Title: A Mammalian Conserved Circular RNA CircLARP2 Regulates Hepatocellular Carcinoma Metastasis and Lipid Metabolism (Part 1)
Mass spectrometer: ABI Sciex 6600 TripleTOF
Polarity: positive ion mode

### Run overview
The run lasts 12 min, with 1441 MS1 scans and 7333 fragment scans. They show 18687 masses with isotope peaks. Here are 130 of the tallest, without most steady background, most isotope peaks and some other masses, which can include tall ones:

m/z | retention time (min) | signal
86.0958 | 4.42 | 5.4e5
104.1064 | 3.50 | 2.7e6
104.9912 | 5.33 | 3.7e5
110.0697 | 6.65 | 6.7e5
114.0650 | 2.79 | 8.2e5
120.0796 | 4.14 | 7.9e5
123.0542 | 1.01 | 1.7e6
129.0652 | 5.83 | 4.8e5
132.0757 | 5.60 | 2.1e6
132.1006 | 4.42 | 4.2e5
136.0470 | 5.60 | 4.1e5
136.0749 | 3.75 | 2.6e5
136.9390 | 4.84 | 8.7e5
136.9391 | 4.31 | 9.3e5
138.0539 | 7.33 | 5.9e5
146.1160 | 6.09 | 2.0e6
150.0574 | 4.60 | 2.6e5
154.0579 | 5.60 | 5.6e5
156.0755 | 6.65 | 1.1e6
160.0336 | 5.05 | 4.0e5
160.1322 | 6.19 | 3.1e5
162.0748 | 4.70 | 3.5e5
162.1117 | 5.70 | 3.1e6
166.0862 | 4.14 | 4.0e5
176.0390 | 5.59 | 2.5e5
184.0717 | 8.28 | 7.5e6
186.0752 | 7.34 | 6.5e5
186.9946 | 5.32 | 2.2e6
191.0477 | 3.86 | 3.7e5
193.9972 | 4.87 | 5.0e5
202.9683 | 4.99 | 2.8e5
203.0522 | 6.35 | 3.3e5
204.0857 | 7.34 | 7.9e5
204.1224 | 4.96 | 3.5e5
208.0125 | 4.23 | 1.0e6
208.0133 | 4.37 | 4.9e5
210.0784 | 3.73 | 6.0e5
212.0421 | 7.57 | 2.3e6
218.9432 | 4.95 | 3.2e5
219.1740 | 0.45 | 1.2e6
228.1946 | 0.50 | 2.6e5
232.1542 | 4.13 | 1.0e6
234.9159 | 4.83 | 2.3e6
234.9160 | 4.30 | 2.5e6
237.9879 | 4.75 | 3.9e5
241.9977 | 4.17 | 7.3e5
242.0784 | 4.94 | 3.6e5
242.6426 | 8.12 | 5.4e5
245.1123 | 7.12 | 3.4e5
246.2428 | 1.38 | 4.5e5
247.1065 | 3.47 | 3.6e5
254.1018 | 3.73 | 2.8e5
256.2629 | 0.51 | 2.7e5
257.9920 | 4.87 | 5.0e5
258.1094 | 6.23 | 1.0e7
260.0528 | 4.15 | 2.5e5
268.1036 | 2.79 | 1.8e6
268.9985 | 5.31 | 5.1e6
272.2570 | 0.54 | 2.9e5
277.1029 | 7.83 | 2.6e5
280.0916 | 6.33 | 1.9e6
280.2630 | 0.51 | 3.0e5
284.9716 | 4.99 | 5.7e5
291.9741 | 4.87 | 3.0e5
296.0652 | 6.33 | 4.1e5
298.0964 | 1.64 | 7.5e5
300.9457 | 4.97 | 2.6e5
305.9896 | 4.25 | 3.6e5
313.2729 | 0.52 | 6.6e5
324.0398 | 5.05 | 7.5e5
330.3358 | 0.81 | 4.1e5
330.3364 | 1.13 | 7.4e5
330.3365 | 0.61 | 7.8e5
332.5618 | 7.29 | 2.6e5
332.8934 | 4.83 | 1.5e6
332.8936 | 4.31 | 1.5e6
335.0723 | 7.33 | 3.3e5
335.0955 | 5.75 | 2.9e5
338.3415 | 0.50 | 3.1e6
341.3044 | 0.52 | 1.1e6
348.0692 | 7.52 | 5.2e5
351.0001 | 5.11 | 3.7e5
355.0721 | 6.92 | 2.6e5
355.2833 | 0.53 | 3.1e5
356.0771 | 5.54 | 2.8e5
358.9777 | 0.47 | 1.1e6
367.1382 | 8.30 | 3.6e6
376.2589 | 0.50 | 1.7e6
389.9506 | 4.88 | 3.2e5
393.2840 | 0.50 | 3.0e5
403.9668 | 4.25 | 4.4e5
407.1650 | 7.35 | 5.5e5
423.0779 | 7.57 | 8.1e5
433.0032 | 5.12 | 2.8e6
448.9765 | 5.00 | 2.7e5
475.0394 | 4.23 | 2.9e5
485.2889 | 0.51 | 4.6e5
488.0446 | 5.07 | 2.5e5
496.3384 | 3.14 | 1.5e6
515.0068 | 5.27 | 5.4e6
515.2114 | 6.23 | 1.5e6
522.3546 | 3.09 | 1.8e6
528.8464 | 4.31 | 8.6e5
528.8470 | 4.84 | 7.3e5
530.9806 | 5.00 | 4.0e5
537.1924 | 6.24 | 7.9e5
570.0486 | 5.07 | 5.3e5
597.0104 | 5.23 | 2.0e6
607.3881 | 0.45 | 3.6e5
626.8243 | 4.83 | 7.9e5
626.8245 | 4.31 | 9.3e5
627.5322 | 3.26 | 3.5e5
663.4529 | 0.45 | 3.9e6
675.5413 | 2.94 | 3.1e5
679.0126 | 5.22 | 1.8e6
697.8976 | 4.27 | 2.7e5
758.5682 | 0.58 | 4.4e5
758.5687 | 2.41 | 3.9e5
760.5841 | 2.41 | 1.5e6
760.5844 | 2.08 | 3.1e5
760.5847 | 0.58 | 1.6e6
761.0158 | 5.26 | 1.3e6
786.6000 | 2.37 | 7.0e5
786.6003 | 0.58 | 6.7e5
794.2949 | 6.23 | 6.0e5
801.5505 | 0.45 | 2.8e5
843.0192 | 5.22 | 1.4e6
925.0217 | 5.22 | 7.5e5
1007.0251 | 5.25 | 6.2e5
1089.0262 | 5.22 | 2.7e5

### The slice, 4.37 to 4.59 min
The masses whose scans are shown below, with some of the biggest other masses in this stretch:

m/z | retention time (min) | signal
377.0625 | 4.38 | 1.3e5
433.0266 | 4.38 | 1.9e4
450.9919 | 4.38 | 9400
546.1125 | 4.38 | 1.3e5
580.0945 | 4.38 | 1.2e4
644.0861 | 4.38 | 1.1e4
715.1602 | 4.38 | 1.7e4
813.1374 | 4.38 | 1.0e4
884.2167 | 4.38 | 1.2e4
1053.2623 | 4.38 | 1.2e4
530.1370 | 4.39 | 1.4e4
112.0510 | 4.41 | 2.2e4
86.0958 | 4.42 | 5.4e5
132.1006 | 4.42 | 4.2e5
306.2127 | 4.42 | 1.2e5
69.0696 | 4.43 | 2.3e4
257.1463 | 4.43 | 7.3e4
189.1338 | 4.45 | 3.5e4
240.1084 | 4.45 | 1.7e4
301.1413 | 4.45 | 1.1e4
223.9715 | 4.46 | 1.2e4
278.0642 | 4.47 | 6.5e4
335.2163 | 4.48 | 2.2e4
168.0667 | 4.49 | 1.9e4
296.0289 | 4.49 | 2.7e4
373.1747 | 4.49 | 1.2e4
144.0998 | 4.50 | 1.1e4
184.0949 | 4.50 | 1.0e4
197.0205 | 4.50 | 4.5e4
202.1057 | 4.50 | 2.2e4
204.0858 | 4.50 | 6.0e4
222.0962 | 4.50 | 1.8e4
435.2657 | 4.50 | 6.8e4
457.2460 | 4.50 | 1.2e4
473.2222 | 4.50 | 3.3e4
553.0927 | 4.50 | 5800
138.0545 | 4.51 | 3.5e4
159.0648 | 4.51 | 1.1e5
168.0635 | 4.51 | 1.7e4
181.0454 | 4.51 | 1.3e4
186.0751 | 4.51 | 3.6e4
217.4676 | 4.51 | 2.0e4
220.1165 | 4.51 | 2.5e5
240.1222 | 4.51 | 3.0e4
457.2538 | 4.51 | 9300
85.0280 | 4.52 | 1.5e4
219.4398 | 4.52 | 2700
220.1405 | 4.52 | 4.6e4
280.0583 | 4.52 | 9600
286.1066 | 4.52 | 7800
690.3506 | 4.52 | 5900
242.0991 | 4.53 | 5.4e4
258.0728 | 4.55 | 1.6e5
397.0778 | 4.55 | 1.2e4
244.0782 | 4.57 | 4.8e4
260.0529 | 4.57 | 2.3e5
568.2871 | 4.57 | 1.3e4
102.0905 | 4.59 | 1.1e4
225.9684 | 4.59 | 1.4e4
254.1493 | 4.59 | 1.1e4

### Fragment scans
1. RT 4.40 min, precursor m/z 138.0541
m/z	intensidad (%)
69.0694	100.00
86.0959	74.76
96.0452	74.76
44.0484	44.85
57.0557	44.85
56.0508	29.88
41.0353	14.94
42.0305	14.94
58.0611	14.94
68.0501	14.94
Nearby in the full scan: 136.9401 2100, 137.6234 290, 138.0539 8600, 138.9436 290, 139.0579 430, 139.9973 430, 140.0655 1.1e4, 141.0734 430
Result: Ion formula C7H8NO2+; adduct and structure open. This scan alone may not settle the call. Some main peaks are unassigned, so the spectrum may be mixed.

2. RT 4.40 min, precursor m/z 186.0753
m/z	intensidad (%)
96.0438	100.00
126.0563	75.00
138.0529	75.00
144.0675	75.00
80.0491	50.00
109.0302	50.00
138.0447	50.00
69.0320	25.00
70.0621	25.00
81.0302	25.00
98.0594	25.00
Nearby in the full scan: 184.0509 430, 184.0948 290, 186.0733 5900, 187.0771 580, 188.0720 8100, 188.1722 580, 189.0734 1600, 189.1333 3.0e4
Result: Ion formula C8H12NO4+; adduct and structure open. Another ion of the same compound would help confirm this.

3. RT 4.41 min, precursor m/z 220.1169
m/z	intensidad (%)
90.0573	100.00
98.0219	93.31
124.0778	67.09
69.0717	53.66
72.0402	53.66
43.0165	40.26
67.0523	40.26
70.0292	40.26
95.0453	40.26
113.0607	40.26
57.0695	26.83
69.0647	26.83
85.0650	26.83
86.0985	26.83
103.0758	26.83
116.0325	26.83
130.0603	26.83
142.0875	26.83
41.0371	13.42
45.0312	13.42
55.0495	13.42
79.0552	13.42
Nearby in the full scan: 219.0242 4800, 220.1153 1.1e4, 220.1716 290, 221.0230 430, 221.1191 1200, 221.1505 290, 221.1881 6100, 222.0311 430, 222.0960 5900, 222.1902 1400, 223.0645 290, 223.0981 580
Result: Ion formula C9H18NO5+; adduct and structure open. This scan alone may not settle the call. Some main peaks are unassigned, so the spectrum may be mixed.

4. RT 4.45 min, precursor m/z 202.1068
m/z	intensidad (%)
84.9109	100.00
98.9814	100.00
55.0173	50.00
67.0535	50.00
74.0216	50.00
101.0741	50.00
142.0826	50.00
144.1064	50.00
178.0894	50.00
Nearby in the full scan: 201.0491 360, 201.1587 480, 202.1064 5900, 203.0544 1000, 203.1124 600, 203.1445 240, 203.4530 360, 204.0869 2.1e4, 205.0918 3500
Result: Ion formula C9H16NO4+; adduct and structure open. This scan alone may not settle the call. Some main peaks are unassigned, so the spectrum may be mixed.

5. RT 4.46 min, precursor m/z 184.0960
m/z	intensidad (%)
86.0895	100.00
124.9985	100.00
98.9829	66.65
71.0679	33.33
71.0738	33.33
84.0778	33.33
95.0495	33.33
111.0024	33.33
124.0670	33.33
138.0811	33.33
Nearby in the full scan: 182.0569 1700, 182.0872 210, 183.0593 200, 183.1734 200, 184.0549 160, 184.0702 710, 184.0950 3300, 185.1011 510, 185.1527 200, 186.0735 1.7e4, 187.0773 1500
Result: Tentative composition C9H14NO3+. Another ion of the same compound would help confirm this. Some main peaks are unassigned, so the spectrum may be mixed.

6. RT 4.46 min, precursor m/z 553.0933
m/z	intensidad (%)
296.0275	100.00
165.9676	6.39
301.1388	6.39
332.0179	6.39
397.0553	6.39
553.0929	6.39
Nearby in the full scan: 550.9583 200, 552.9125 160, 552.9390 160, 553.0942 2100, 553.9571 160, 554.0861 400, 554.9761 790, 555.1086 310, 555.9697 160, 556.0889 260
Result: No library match. Tentative formulas, best first: C14H27N4O15P2+ 0.10.

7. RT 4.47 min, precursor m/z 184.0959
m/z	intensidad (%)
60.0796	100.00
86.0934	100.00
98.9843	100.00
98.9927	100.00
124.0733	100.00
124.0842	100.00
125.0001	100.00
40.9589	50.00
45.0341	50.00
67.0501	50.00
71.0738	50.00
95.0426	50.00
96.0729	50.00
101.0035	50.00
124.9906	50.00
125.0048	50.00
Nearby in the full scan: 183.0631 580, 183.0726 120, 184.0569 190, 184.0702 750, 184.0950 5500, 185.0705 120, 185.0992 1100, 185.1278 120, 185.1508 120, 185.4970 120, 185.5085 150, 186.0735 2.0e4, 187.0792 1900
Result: Ion formula C9H14NO3+; adduct and structure open. Another ion of the same compound would help confirm this. Some main peaks are unassigned, so the spectrum may be mixed.

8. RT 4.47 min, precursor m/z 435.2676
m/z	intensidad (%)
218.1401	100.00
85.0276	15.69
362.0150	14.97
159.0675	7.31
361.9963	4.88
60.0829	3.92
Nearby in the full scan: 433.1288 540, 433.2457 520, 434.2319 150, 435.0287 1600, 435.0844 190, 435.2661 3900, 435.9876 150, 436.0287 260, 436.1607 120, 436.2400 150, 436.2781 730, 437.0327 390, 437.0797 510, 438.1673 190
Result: Ion formula C20H39N2O8+; adduct and structure open. This scan alone may not settle the call.
Peak assignments:
218.1401 C10H20NO4+
85.0276 C4H5O2+

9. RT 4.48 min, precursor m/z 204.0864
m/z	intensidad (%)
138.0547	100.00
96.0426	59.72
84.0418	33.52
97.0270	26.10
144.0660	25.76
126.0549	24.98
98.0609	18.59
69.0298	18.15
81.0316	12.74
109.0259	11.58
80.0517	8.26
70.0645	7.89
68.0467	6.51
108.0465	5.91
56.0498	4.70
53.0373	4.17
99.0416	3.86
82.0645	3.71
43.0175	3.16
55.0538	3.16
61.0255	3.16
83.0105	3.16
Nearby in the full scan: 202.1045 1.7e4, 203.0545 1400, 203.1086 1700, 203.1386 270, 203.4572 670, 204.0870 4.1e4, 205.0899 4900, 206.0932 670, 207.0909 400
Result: N-acetylglucosamine, C8H15NO6, [M+H-H2O]+, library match (level 2). SMILES CC(=O)NC1C(O)OC(CO)C(O)C1O Could also be N-Acetyl-D-Mannosamine (CC(=O)NC(C=O)C(O)C(O)C(O)CO).
Peak assignments:
144.0660 C6H10NO3+ (loss of C2H4O2)
138.0547 C7H8NO2+
126.0549 C6H8NO2+ (loss of C2H6O3)
98.0609 C5H8NO+
97.0270 C5H5O2+
82.0645 C5H8N+
70.0645 C4H8N+
56.0498 C3H6N+
55.0538 C4H7+
53.0373 C4H5+
43.0175 C2H3O+

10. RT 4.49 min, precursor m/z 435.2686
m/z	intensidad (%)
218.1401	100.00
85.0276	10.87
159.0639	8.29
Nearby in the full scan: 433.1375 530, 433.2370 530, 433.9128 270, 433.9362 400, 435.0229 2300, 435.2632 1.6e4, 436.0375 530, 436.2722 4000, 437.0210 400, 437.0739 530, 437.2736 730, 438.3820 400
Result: Ion formula C20H39N2O8+; adduct and structure open. Likely class: Fatty Acyls.
Peak assignments:
218.1401 C10H20NO4+
159.0639 C7H11O4+
85.0276 C4H5O2+

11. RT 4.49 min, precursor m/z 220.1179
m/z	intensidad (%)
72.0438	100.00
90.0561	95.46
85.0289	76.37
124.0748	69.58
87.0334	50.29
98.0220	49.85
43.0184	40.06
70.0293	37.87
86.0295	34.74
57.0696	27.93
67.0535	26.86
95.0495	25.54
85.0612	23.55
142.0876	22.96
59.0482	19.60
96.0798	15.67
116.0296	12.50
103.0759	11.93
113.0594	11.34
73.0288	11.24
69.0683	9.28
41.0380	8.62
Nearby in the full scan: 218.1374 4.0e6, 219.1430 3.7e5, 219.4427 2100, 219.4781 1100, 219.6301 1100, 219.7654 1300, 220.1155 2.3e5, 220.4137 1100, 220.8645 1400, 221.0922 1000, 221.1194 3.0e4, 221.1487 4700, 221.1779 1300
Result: Formula C9H17NO5, ion [M+H]+. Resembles pantothenic acid (O=C(O)CCNC(=O)C(O)C(C)(C)CO) but not peak for peak; possibly an isomer.
Peak assignments:
124.0748 C7H10NO+
113.0594 C6H9O2+
103.0759 C5H11O2+
96.0798 C6H10N+
95.0495 C6H7O+
90.0561 C3H8NO2+
73.0288 C3H5O2+
72.0438 C3H6NO+
70.0293 C3H4NO+
67.0535 C5H7+
59.0482 C3H7O+
57.0696 C4H9+
43.0184 C2H3O+
41.0380 C3H5+

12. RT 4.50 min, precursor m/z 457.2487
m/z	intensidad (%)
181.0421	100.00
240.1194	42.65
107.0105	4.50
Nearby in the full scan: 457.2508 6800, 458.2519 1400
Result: Ion formula C20H38N2NaO8+; adduct and structure open. Another ion of the same compound would help confirm this.

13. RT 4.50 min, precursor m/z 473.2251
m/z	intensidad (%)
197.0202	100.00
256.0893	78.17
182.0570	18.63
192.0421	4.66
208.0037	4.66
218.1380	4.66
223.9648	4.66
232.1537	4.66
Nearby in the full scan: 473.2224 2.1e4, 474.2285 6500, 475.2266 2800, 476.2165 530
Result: Comes out with scan 8, and the two masses fit one molecule, C20H38N2O8, as [M+H]+ there and [M+K]+ here. So this ion is probably C20H38KN2O8+.
Peak assignments:
232.1537 C11H22NO4+
218.1380 C10H20NO4+
192.0421 C8H11KNO2+
182.0570 C7H13KNO2+

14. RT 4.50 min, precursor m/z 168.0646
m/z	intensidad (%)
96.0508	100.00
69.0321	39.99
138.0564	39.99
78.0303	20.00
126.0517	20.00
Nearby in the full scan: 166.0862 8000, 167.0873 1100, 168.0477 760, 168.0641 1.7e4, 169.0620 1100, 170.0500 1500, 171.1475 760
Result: Tentative composition C8H10NO3+. Some main peaks are unassigned, so the spectrum may be mixed.

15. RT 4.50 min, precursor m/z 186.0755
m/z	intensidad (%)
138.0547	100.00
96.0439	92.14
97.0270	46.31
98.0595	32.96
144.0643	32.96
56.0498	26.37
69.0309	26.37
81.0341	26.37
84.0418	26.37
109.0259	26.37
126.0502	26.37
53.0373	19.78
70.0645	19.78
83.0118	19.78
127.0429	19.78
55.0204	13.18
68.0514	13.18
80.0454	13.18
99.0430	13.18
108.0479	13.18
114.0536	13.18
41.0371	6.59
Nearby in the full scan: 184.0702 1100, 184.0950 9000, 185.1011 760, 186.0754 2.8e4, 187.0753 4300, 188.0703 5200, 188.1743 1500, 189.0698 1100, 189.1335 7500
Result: Ion formula C8H12NO4+; adduct and structure open.
Peak assignments:
144.0643 C6H10NO3+ (loss of C2H2O)
138.0547 C7H8NO2+ (loss of CH4O2)
114.0536 C5H8NO2+ (loss of C3H4O2)
99.0430 C5H7O2+ (loss of C3H5NO2)
98.0595 C5H8NO+ (loss of C3H4O3)
97.0270 C5H5O2+ (loss of C3H7NO2)
96.0439 C5H6NO+ (loss of C3H6O3)
83.0118 C4H3O2+
81.0341 C5H5O+
70.0645 C4H8N+
56.0498 C3H6N+
53.0373 C4H5+
41.0371 C3H5+

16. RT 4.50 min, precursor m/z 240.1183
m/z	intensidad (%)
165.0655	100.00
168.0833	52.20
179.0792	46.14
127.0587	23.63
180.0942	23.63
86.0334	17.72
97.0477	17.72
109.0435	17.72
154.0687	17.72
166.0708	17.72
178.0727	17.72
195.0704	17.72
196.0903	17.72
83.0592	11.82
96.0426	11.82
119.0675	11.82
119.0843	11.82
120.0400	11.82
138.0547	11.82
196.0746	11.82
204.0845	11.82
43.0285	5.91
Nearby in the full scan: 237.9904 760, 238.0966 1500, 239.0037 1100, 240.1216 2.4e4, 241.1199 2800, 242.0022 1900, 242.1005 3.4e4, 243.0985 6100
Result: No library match. No confident formula.

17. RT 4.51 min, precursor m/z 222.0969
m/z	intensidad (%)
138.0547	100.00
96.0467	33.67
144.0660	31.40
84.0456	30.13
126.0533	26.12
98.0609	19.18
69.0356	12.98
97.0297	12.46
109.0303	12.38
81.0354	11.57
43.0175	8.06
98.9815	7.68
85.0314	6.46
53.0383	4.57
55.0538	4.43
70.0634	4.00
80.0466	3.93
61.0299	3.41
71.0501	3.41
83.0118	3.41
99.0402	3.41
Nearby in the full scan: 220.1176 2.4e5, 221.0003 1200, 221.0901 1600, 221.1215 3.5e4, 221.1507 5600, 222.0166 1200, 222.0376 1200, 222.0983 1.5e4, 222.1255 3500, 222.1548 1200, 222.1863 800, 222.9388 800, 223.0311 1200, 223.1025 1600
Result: Appears at about the same time as scan 9, and together they fit one molecule, C8H15NO6, as [M+H-H2O]+ there and [M+H]+ here. The ion is then C8H16NO6+.
Possible structures for C8H15NO6 [M+H]+ (probability):
N-acetylglucosamine, CC(=O)NC1C(O)OC(CO)C(O)C1O, p=37%
N-Acetyl-D-Mannosamine, CC(=O)NC(C=O)C(O)C(O)C(O)CO, p=11%
CC(=O)NC(C(=O)C(O)CO)C(O)CO, p=4%
none of these, p=48%
Peak assignments:
144.0660 C6H10NO3+ (loss of C2H6O3)
138.0547 C7H8NO2+
98.0609 C5H8NO+
97.0297 C5H5O2+
84.0456 C4H6NO+
55.0538 C4H7+
53.0383 C4H5+
43.0175 C2H3O+

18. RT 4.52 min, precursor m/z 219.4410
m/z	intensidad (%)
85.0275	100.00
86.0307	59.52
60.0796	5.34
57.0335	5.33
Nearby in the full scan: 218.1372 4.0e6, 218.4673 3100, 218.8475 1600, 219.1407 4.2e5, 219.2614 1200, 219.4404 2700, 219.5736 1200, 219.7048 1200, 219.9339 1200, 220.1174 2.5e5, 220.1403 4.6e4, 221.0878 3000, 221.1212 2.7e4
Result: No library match. No confident formula. The spectrum may be mixed.

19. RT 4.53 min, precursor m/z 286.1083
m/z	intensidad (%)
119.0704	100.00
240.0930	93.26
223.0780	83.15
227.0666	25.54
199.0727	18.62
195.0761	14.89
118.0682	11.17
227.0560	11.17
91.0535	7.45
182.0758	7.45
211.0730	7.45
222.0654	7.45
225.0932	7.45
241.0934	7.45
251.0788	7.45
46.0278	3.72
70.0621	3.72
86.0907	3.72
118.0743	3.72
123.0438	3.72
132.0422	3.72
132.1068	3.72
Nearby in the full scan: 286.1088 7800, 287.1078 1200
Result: Tentative composition C16H16NO4+. This scan alone may not settle the call. Some main peaks are unassigned, so the spectrum may be mixed.

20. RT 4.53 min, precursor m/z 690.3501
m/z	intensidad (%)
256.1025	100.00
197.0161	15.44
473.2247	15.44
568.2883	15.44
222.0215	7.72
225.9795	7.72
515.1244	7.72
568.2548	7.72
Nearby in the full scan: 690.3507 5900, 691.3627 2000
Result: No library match. Tentative formulas, best first: C33H56NO12S+ 0.09.

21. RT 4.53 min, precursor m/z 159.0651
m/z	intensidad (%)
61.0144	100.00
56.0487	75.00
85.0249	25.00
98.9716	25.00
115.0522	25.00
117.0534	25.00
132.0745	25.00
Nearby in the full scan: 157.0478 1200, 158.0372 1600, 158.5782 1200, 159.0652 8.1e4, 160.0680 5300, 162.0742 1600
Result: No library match. No confident formula. Small ions: 117.0534 C5H9O3+, 56.0487 C3H6N+.

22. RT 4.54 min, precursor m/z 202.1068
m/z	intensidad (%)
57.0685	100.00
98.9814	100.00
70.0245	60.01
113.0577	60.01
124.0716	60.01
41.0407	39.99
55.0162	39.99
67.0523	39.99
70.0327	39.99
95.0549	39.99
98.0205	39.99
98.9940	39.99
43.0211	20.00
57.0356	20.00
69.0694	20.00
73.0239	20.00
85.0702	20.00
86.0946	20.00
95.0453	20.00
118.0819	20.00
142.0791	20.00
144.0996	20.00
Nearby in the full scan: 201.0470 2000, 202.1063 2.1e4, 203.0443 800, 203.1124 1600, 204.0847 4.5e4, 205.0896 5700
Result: Ion formula C9H16NO4+; adduct and structure open. Some main peaks are unassigned, so the spectrum may be mixed.

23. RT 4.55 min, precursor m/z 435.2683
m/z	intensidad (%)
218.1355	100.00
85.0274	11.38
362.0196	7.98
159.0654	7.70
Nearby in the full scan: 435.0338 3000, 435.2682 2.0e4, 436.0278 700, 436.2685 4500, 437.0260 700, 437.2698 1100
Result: Ion formula C20H39N2O8+; adduct and structure open. This scan alone may not settle the call. Some main peaks are unassigned, so the spectrum may be mixed.

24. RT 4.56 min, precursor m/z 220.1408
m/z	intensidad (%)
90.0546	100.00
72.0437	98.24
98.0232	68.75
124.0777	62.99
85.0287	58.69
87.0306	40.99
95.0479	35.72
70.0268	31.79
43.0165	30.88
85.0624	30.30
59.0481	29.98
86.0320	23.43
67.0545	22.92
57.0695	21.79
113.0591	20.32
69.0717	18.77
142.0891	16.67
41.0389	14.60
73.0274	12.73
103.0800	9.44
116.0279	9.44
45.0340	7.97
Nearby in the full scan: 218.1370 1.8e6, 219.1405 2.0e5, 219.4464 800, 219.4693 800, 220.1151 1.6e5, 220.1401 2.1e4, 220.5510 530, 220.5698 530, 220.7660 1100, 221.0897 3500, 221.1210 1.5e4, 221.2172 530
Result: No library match. No confident formula. Small ions: 72.0437 C3H6NO+, 67.0545 C5H7+, 59.0481 C3H7O+, 57.0695 C4H9+, 45.0340 C2H5O+, 43.0165 C2H3O+, 41.0389 C3H5+. The spectrum may be mixed.

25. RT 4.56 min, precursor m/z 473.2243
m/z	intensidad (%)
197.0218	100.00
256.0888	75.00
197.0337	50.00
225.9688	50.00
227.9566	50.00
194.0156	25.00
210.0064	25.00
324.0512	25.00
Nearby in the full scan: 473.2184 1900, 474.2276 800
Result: Comes out with scan 8, and together they fit one molecule, C20H38N2O8, as [M+H]+ there and [M+K]+ here. That would make the ion C20H38KN2O8+.

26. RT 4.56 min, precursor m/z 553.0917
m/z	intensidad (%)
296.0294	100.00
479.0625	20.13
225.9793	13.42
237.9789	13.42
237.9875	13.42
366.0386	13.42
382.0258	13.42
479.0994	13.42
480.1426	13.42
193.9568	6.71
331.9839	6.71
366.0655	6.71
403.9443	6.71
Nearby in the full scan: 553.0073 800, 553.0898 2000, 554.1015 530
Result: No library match. Tentative formulas, best first: C14H27N4O15P2+ 0.23.

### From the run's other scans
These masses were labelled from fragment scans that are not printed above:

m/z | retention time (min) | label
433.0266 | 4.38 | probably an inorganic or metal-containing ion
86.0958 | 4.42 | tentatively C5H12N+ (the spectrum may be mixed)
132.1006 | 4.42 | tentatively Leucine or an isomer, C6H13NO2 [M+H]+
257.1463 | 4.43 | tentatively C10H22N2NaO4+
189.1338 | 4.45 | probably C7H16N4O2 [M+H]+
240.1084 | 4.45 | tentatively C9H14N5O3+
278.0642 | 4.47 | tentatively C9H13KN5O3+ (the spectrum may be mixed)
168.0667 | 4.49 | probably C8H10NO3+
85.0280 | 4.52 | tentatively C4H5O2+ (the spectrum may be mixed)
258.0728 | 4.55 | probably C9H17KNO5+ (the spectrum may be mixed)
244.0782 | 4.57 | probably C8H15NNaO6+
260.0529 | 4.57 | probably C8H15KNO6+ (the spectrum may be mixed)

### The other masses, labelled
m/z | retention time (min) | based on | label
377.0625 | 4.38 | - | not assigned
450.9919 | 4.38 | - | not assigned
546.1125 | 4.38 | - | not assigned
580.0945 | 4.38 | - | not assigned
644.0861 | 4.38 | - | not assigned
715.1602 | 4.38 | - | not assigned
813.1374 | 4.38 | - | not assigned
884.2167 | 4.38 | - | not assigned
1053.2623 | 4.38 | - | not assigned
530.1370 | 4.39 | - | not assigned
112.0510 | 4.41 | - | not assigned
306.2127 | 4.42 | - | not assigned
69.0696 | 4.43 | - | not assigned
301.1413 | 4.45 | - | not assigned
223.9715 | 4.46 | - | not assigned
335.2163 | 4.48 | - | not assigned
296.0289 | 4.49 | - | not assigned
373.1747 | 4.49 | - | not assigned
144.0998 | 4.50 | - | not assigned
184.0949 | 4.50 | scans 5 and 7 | tentatively C9H14NO3+ (the spectrum may be mixed)
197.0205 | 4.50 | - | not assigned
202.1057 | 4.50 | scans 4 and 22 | probably C9H16NO4+ (the spectrum may be mixed)
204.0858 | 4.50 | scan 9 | putatively N-acetylglucosamine or an isomer, C8H15NO6 [M+H-H2O]+
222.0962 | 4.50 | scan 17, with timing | probably [M+H]+ of the molecule that gives 204.0858 (putatively N-acetylglucosamine or an isomer)
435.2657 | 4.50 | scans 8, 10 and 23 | probably C20H39N2O8+, which with 457.2460 and 473.2222 fits [M+H]+ of C20H38N2O8
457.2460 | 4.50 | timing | probably [M+Na]+ of the molecule that gives 435.2657 (C20H38N2O8)
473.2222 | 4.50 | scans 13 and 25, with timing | probably [M+K]+ of the molecule that gives 435.2657 (C20H38N2O8)
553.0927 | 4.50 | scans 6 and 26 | not assigned
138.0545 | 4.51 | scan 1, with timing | C7H8NO2+, probably an in-source fragment of the molecule that gives 204.0858 (putatively N-acetylglucosamine or an isomer)
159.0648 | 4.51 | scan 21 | not assigned
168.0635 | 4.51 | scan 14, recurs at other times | tentatively C8H10NO3+ (the spectrum may be mixed) (perhaps background, or a peak's tail)
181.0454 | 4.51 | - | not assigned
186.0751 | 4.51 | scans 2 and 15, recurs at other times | probably C8H12NO4+ (perhaps background, or a peak's tail)
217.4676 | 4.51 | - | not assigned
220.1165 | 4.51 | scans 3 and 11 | tentatively pantothenic acid or an isomer, C9H17NO5 [M+H]+
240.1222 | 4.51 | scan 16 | not assigned
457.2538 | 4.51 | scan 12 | probably C20H38N2NaO8+
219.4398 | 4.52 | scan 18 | not assigned
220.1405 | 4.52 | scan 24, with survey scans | probably an isotope peak of 218.1380
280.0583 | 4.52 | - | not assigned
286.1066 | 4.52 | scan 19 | tentatively C16H16NO4+ (the spectrum may be mixed)
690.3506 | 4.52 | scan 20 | not assigned
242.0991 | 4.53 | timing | probably [M+Na]+ of the molecule that gives 220.1165 (tentatively pantothenic acid or an isomer)
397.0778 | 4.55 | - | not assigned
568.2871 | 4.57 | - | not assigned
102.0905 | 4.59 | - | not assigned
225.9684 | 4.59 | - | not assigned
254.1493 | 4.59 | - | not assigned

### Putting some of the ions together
- At 4.50 min, 3 masses probably come from one molecule, putatively N-acetylglucosamine or an isomer (C8H15NO6): 204.0858 [M+H-H2O]+, 222.0962 [M+H]+ and 138.0545 fragment.
- At 4.50 min, 3 masses probably come from one molecule, C20H38N2O8: 435.2657 [M+H]+, 457.2460 [M+Na]+ and 473.2222 [M+K]+.
- At 4.51 min, 2 masses probably come from one molecule, tentatively pantothenic acid or an isomer (C9H17NO5): 220.1165 [M+H]+ and 242.0991 [M+Na]+.